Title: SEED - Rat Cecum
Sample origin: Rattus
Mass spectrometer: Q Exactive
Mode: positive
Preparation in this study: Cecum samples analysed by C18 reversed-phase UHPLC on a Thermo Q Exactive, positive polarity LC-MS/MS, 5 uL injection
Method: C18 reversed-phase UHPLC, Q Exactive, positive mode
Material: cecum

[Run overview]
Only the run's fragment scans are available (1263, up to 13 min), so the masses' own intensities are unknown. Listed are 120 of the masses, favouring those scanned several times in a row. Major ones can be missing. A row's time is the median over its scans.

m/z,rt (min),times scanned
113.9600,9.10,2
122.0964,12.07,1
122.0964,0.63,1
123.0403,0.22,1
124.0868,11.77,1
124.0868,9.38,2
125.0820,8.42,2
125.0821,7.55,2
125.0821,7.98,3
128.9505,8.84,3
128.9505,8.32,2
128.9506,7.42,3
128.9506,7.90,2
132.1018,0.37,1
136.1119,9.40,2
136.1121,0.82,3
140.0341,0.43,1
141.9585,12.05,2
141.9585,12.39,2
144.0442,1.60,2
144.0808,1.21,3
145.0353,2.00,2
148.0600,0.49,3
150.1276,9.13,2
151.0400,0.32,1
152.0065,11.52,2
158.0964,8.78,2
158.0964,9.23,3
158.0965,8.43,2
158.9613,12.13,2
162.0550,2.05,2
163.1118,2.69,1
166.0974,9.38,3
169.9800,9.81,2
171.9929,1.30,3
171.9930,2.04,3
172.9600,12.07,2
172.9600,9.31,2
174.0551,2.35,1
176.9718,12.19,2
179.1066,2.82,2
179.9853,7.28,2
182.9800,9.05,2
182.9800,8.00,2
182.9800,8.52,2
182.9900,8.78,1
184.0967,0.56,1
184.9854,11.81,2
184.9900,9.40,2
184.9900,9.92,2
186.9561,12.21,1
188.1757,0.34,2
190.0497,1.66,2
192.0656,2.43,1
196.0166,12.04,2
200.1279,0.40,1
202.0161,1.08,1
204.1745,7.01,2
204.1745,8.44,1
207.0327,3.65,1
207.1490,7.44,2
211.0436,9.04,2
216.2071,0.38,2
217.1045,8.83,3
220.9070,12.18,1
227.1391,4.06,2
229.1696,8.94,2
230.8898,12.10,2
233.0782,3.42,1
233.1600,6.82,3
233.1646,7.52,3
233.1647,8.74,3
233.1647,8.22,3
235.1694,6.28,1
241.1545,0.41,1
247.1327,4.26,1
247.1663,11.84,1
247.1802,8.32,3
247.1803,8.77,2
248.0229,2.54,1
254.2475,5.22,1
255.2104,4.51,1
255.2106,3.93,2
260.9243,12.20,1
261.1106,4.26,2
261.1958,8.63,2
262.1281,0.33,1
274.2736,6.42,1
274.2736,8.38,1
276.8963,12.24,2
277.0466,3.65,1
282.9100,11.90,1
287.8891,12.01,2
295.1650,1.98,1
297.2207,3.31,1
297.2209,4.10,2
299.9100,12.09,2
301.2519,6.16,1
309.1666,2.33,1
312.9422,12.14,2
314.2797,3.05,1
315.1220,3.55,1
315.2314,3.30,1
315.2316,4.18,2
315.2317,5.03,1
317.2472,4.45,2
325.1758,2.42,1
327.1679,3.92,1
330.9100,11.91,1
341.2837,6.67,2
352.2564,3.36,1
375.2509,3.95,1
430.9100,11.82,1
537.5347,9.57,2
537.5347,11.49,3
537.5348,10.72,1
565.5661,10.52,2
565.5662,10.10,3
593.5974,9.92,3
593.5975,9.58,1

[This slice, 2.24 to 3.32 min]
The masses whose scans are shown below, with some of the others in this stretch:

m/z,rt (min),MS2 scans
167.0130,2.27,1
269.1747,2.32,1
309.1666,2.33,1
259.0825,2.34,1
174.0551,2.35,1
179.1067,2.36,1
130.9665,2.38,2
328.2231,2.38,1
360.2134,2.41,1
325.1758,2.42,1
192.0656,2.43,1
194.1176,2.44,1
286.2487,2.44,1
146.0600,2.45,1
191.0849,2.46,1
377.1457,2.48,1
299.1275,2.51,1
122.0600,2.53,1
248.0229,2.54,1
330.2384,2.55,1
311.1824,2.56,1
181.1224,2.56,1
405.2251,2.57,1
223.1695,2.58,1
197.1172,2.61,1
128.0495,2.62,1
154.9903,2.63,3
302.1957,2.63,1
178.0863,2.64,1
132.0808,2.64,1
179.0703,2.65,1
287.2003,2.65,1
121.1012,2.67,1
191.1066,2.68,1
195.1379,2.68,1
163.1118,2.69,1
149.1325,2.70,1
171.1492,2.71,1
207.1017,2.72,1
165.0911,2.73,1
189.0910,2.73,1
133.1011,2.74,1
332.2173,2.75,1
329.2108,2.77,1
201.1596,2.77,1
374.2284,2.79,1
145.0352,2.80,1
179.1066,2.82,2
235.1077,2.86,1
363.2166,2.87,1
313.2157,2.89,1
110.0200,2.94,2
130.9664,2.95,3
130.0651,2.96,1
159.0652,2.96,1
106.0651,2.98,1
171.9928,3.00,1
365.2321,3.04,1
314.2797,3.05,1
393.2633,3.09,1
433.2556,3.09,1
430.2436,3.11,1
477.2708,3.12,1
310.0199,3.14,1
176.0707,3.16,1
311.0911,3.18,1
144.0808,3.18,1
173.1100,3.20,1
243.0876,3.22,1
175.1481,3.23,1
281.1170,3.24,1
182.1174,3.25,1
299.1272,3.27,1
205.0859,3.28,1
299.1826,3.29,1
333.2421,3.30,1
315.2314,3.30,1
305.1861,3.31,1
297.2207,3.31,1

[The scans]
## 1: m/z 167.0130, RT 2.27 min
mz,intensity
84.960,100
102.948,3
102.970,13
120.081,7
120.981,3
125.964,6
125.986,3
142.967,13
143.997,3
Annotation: Reads as inorganic or metal-containing ion. (p = 0.80)

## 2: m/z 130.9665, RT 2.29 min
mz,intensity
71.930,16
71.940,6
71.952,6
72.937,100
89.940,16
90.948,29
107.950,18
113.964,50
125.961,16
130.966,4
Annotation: Reads as inorganic or metal-containing ion. (p = 0.80)

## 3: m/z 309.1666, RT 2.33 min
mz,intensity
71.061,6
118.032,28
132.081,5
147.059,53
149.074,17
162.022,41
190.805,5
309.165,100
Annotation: Small ions: 71.061 C3H7N2+.

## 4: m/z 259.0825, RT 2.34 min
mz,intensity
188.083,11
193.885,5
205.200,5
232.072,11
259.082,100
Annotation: Neutral losses: HCN to 232.072. The ion is C12H11N4O3+. A better scan would help confirm this.

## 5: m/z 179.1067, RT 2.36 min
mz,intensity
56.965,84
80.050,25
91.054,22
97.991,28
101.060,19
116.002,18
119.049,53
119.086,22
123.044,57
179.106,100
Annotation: Neutral losses: C4H8 to 123.044, C2H4O2 to 119.086, C6H6 to 101.060. Ion C11H15O2+, likely [M+H]+ of C11H14O2; structure open.

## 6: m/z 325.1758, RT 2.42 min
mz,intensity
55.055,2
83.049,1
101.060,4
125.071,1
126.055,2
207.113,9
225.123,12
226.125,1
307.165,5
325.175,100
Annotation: Neutral losses: H2O to 307.165. Ion formula probably C16H25N2O5+. A better scan would help confirm this. (p = 0.79)

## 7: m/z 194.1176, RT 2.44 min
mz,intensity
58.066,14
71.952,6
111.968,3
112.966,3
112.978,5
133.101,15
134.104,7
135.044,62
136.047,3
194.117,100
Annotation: Neutral losses: C3H9N to 135.044. Ion C11H16NO2+, likely [M+H]+ of C11H15NO2; structure open. A better scan would help confirm this. (p = 0.89).
Chance of each structure for C11H15NO2 [M+H]+:
  CNC(C)Cc1cccc(C(=O)O)c1 (in silico) (0.11)
  1,3-Benzodioxolylbutanamine, CCC(N)Cc1ccc2c(c1)OCO2 (0.07)
  something else (0.82)

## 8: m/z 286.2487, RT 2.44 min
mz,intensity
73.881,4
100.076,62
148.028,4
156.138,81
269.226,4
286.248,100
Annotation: Ion C15H32N3O2+, likely [M+H]+ of C15H31N3O2; structure open. (p = 0.90).
Chance of each structure for C15H31N3O2 [M+H]+:
  CC(C)(CN1CCOCC1)CN1CCOC(CCN)C1 (0.12)
  something else (0.88)

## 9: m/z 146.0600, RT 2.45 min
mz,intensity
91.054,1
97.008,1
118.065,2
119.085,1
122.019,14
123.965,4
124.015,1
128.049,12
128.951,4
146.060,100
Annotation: Neutral losses: H2O to 128.049, CO to 118.065. The ion is C9H8NO+.

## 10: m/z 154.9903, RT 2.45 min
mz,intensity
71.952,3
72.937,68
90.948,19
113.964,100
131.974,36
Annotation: Reads as inorganic or metal-containing ion. (p = 0.80)

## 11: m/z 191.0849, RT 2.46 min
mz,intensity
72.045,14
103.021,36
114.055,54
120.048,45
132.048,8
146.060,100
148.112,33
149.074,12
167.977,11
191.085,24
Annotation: Neutral losses: C2H2O to 149.074. Ion C7H15N2O2S+, likely [M+H]+ of C7H14N2O2S; structure open. (p = 0.80). Class: Carboxylic acids and derivatives.
Chance of each structure for C7H14N2O2S [M+H]+:
  S-[2-(3-aminopropanoylamino)ethyl] ethanethioate, CC(=O)SCCNC(=O)CCN (0.24)
  3-acetamido-N-(2-sulfanylethyl)propanamide, CC(=O)NCCC(=O)NCCS (0.05)
  CC(=O)NCCC(=O)SCCN (in silico) (0.04)
  something else (0.67)

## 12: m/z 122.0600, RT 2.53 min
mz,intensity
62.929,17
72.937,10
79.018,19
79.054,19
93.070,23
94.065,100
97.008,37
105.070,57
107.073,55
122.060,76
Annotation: Neutral losses: CO to 94.065, HNCO to 79.054. The ion is C7H8NO+.

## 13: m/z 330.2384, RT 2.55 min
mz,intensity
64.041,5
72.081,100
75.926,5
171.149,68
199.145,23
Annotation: Ion C16H32N3O4+, likely [M+H]+ of C16H31N3O4; structure open. (p = 0.99)

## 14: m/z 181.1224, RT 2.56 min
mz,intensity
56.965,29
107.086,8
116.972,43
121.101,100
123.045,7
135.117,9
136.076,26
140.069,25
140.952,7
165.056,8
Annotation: Neutral losses: C2H4O2 to 121.101. Ion C11H17O2+, likely [M+H]+ of C11H16O2; structure open. Much of the strong signal is not assigned to this ion.

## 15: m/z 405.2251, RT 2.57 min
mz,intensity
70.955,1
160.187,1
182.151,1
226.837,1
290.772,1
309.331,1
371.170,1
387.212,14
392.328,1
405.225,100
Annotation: Ion formula probably C21H34NaO6+.

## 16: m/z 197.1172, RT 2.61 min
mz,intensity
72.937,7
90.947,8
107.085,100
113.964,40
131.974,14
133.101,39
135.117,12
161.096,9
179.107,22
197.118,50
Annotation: Neutral losses: H2O to 179.107, CH2O2 + H2O to 133.101. [M+H]+ of C11H16O3, probably Loliolide, CC1(C)CC(O)CC2(C)OC(=O)C=C12. (p = 0.89). Class: Benzofurans.
Chance of each structure for C11H16O3 [M+H]+:
  Loliolide, CC1(C)CC(O)CC2(C)OC(=O)C=C12 (0.89)
  something else (0.11)

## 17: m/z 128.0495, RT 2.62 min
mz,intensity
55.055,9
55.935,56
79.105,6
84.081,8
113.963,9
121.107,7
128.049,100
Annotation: Ion formula probably C9H6N+. Another ion of the same compound would help confirm this.

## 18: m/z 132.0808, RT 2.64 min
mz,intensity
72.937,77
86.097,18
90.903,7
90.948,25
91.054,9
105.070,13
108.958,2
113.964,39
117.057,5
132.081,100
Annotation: Neutral losses: HCN to 105.070. Ion formula probably C9H10N+. Much of the strong signal is not assigned to this ion.

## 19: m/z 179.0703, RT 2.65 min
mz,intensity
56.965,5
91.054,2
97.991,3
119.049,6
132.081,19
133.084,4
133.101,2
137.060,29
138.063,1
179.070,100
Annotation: Neutral losses: C2H2O to 137.060, C2H4O2 to 119.049. Ion C10H11O3+, likely [M+H]+ of C10H10O3; structure open. (p = 0.82)

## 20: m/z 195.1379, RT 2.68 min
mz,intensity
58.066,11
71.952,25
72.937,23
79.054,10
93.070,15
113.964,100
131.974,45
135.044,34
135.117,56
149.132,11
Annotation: Neutral losses: CH2O2 to 149.132, C2H4O2 to 135.117. Ion C12H19O2+, likely [M+H]+ of C12H18O2; structure open. Much of the strong signal is not assigned to this ion.

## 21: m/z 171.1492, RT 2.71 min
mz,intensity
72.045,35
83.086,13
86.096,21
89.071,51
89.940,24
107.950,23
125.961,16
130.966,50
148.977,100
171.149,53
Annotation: Ion formula probably C9H19N2O+. Much of the strong signal is not assigned to this ion.

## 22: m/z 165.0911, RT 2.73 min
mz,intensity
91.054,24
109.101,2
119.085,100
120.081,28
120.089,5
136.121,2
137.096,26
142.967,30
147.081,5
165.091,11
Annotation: Neutral losses: CO to 137.096, CH2O2 to 119.085. Small ions: 137.096 C9H13O+, 120.081 C8H10N+, 119.085 C9H11+, 91.054 C7H7+.

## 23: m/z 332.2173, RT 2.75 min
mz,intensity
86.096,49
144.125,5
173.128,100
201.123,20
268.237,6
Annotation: Ion C15H30N3O5+, likely [M+H]+ of C15H29N3O5; structure open. (p = 0.98). Class: Carboxylic acids and derivatives.
Chance of each structure for C15H29N3O5 [M+H]+:
  Ser-Ile-Ile, CCC(C)C(NC(=O)C(NC(=O)C(N)CO)C(C)CC)C(=O)O (0.16)
  Ser-Ile-Leu, CCC(C)C(NC(=O)C(N)CO)C(=O)NC(CC(C)C)C(=O)O (0.10)
  Ser-Leu-Leu, CC(C)CC(NC(=O)C(CC(C)C)NC(=O)C(N)CO)C(=O)O (0.04)
  Ser-Leu-Ile, CCC(C)C(NC(=O)C(CC(C)C)NC(=O)C(N)CO)C(=O)O (0.04)
  something else (0.66)

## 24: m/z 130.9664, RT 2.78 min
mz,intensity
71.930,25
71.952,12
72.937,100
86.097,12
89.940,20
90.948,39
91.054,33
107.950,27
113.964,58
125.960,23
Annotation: Reads as inorganic or metal-containing ion. (p = 0.80)

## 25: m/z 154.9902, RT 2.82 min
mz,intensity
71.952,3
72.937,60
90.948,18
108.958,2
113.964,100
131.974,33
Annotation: Reads as inorganic or metal-containing ion. (p = 0.80)

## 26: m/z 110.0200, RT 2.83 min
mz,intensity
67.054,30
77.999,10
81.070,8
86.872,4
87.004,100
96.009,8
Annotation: Reads as inorganic or metal-containing ion. A better scan would help confirm this. (p = 0.90)

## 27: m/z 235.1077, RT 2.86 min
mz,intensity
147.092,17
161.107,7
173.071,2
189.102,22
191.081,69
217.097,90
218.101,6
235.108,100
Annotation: Neutral losses: H2O to 217.097, CH2O2 to 189.102. [M+H]+ of C12H14N2O3; best candidate, uncertain: 4-(2-hydroxyethyl)-6,7-dimethyl-1H-quinoxaline-2,3-dione, Cc1cc2[nH]c(=O)c(=O)n(CCO)c2cc1C. (p = 0.56).
Chance of each structure for C12H14N2O3 [M+H]+:
  4-(2-hydroxyethyl)-6,7-dimethyl-1H-quinoxaline-2,3-dione, Cc1cc2[nH]c(=O)c(=O)n(CCO)c2cc1C (0.56)
  something else (0.44)

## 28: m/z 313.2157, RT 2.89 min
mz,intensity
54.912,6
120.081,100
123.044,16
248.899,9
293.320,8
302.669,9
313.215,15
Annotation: Small ions: 123.044 C7H7O2+, 120.081 C8H10N+.

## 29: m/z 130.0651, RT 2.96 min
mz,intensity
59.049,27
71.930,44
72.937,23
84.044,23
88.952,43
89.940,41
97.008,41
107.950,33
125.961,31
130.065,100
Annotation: The ion is C9H8N+. Another ion of the same compound would help confirm this. Much of the strong signal is not assigned to this ion.

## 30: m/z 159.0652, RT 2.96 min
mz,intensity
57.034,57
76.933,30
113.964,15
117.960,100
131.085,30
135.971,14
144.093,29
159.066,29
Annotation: Ion formula probably C7H11O4+. A better scan would help confirm this.

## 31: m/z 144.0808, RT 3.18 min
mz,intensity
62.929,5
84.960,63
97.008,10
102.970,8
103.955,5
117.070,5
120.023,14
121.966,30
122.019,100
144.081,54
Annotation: The ion is C10H10N+. Another ion of the same compound would help confirm this. Much of the strong signal is not assigned to this ion.

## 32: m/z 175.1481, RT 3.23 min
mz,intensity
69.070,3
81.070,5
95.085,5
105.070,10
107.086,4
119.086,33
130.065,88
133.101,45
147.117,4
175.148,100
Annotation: Neutral losses: C3H6 to 133.101, C4H8 to 119.086. The ion is C13H19+.

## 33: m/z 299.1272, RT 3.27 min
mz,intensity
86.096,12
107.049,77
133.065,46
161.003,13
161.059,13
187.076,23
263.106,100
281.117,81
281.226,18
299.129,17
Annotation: Neutral losses: H2O to 281.117, 2 H2O to 263.106. Small ions: 107.049 C7H7O+, 86.096 C5H12N+.

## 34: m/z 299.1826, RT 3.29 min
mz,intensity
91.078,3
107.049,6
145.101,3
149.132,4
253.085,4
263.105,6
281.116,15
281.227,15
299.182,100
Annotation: Small ions: 149.132 C11H17+, 145.101 C11H13+.

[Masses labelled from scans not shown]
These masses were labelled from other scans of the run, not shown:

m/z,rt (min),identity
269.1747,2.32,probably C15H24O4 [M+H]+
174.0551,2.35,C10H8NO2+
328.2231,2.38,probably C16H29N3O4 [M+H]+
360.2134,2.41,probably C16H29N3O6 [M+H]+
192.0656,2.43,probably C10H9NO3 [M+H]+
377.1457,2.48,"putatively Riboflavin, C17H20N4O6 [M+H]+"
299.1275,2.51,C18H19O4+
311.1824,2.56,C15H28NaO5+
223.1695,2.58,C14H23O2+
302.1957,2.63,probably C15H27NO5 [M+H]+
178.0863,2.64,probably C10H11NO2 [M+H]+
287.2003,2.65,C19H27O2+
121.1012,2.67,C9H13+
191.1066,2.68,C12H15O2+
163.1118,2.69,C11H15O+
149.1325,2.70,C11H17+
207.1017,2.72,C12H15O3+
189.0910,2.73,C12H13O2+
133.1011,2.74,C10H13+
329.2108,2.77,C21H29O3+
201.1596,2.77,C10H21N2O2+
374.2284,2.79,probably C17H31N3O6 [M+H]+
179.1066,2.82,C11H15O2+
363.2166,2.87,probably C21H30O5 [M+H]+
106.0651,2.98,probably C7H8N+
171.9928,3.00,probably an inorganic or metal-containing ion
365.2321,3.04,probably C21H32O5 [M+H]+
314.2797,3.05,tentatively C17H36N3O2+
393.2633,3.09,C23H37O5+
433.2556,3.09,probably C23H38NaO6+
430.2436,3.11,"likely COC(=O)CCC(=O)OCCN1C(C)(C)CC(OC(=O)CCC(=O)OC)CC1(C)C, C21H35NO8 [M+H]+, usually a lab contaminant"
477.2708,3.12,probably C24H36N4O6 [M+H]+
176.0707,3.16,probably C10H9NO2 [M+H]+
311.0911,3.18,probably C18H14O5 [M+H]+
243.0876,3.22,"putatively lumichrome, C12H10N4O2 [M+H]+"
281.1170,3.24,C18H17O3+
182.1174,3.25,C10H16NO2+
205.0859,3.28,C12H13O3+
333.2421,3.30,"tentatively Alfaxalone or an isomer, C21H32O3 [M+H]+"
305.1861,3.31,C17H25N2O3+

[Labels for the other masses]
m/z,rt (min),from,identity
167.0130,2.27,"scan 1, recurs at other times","probably an inorganic or metal-containing ion (perhaps background, or a peak's tail)"
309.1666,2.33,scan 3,unknown
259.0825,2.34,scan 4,probably C12H11N4O3+
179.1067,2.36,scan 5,probably C11H14O2 [M+H]+
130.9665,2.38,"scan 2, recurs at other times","probably an inorganic or metal-containing ion (perhaps background, or a peak's tail)"
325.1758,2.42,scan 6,tentatively C16H25N2O5+
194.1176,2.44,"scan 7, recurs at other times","probably C11H15NO2 [M+H]+ (perhaps background, or a peak's tail)"
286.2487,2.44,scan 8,probably C15H31N3O2 [M+H]+
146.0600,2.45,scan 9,probably C9H8NO+
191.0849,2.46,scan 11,probably C7H14N2O2S [M+H]+
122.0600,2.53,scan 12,probably C7H8NO+
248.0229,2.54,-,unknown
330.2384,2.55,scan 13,probably C16H31N3O4 [M+H]+
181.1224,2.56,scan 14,probably C11H16O2 [M+H]+ (the spectrum may be mixed)
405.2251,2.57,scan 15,tentatively C21H34NaO6+
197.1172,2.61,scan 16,"likely Loliolide, C11H16O3 [M+H]+"
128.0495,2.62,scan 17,tentatively C9H6N+
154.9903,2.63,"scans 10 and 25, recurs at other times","probably an inorganic or metal-containing ion (perhaps background, or a peak's tail)"
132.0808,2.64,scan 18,tentatively C9H10N+ (the spectrum may be mixed)
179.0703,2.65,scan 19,probably C10H10O3 [M+H]+
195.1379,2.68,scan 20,probably C12H18O2 [M+H]+ (the spectrum may be mixed)
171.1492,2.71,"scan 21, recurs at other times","tentatively C9H19N2O+ (the spectrum may be mixed) (perhaps background, or a peak's tail)"
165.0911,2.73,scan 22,unknown
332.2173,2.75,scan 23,probably C15H29N3O5 [M+H]+
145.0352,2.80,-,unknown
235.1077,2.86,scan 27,"tentatively 4-(2-hydroxyethyl)-6,7-dimethyl-1H-quinoxaline-2,3-dione, C12H14N2O3 [M+H]+"
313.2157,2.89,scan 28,unknown
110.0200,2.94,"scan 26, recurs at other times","probably an inorganic or metal-containing ion (perhaps background, or a peak's tail)"
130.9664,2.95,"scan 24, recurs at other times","probably an inorganic or metal-containing ion (perhaps background, or a peak's tail)"
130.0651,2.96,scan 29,probably C9H8N+ (the spectrum may be mixed)
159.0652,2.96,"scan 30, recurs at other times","tentatively C7H11O4+ (perhaps background, or a peak's tail)"
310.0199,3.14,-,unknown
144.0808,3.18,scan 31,probably C10H10N+ (the spectrum may be mixed)
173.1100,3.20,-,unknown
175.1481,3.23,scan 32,probably C13H19+
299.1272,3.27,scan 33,unknown
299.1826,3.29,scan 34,unknown
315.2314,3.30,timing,probably [M+H-H2O]+ of the molecule that gives 333.2421 (tentatively Alfaxalone or an isomer)
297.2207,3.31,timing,probably [M+H-2H2O]+ of the molecule that gives 333.2421 (tentatively Alfaxalone or an isomer)

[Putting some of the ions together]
- At 3.30 min, 3 masses probably come from one molecule, tentatively Alfaxalone or an isomer (C21H32O3): 333.2421 [M+H]+, 315.2314 [M+H-H2O]+ and 297.2207 [M+H-2H2O]+.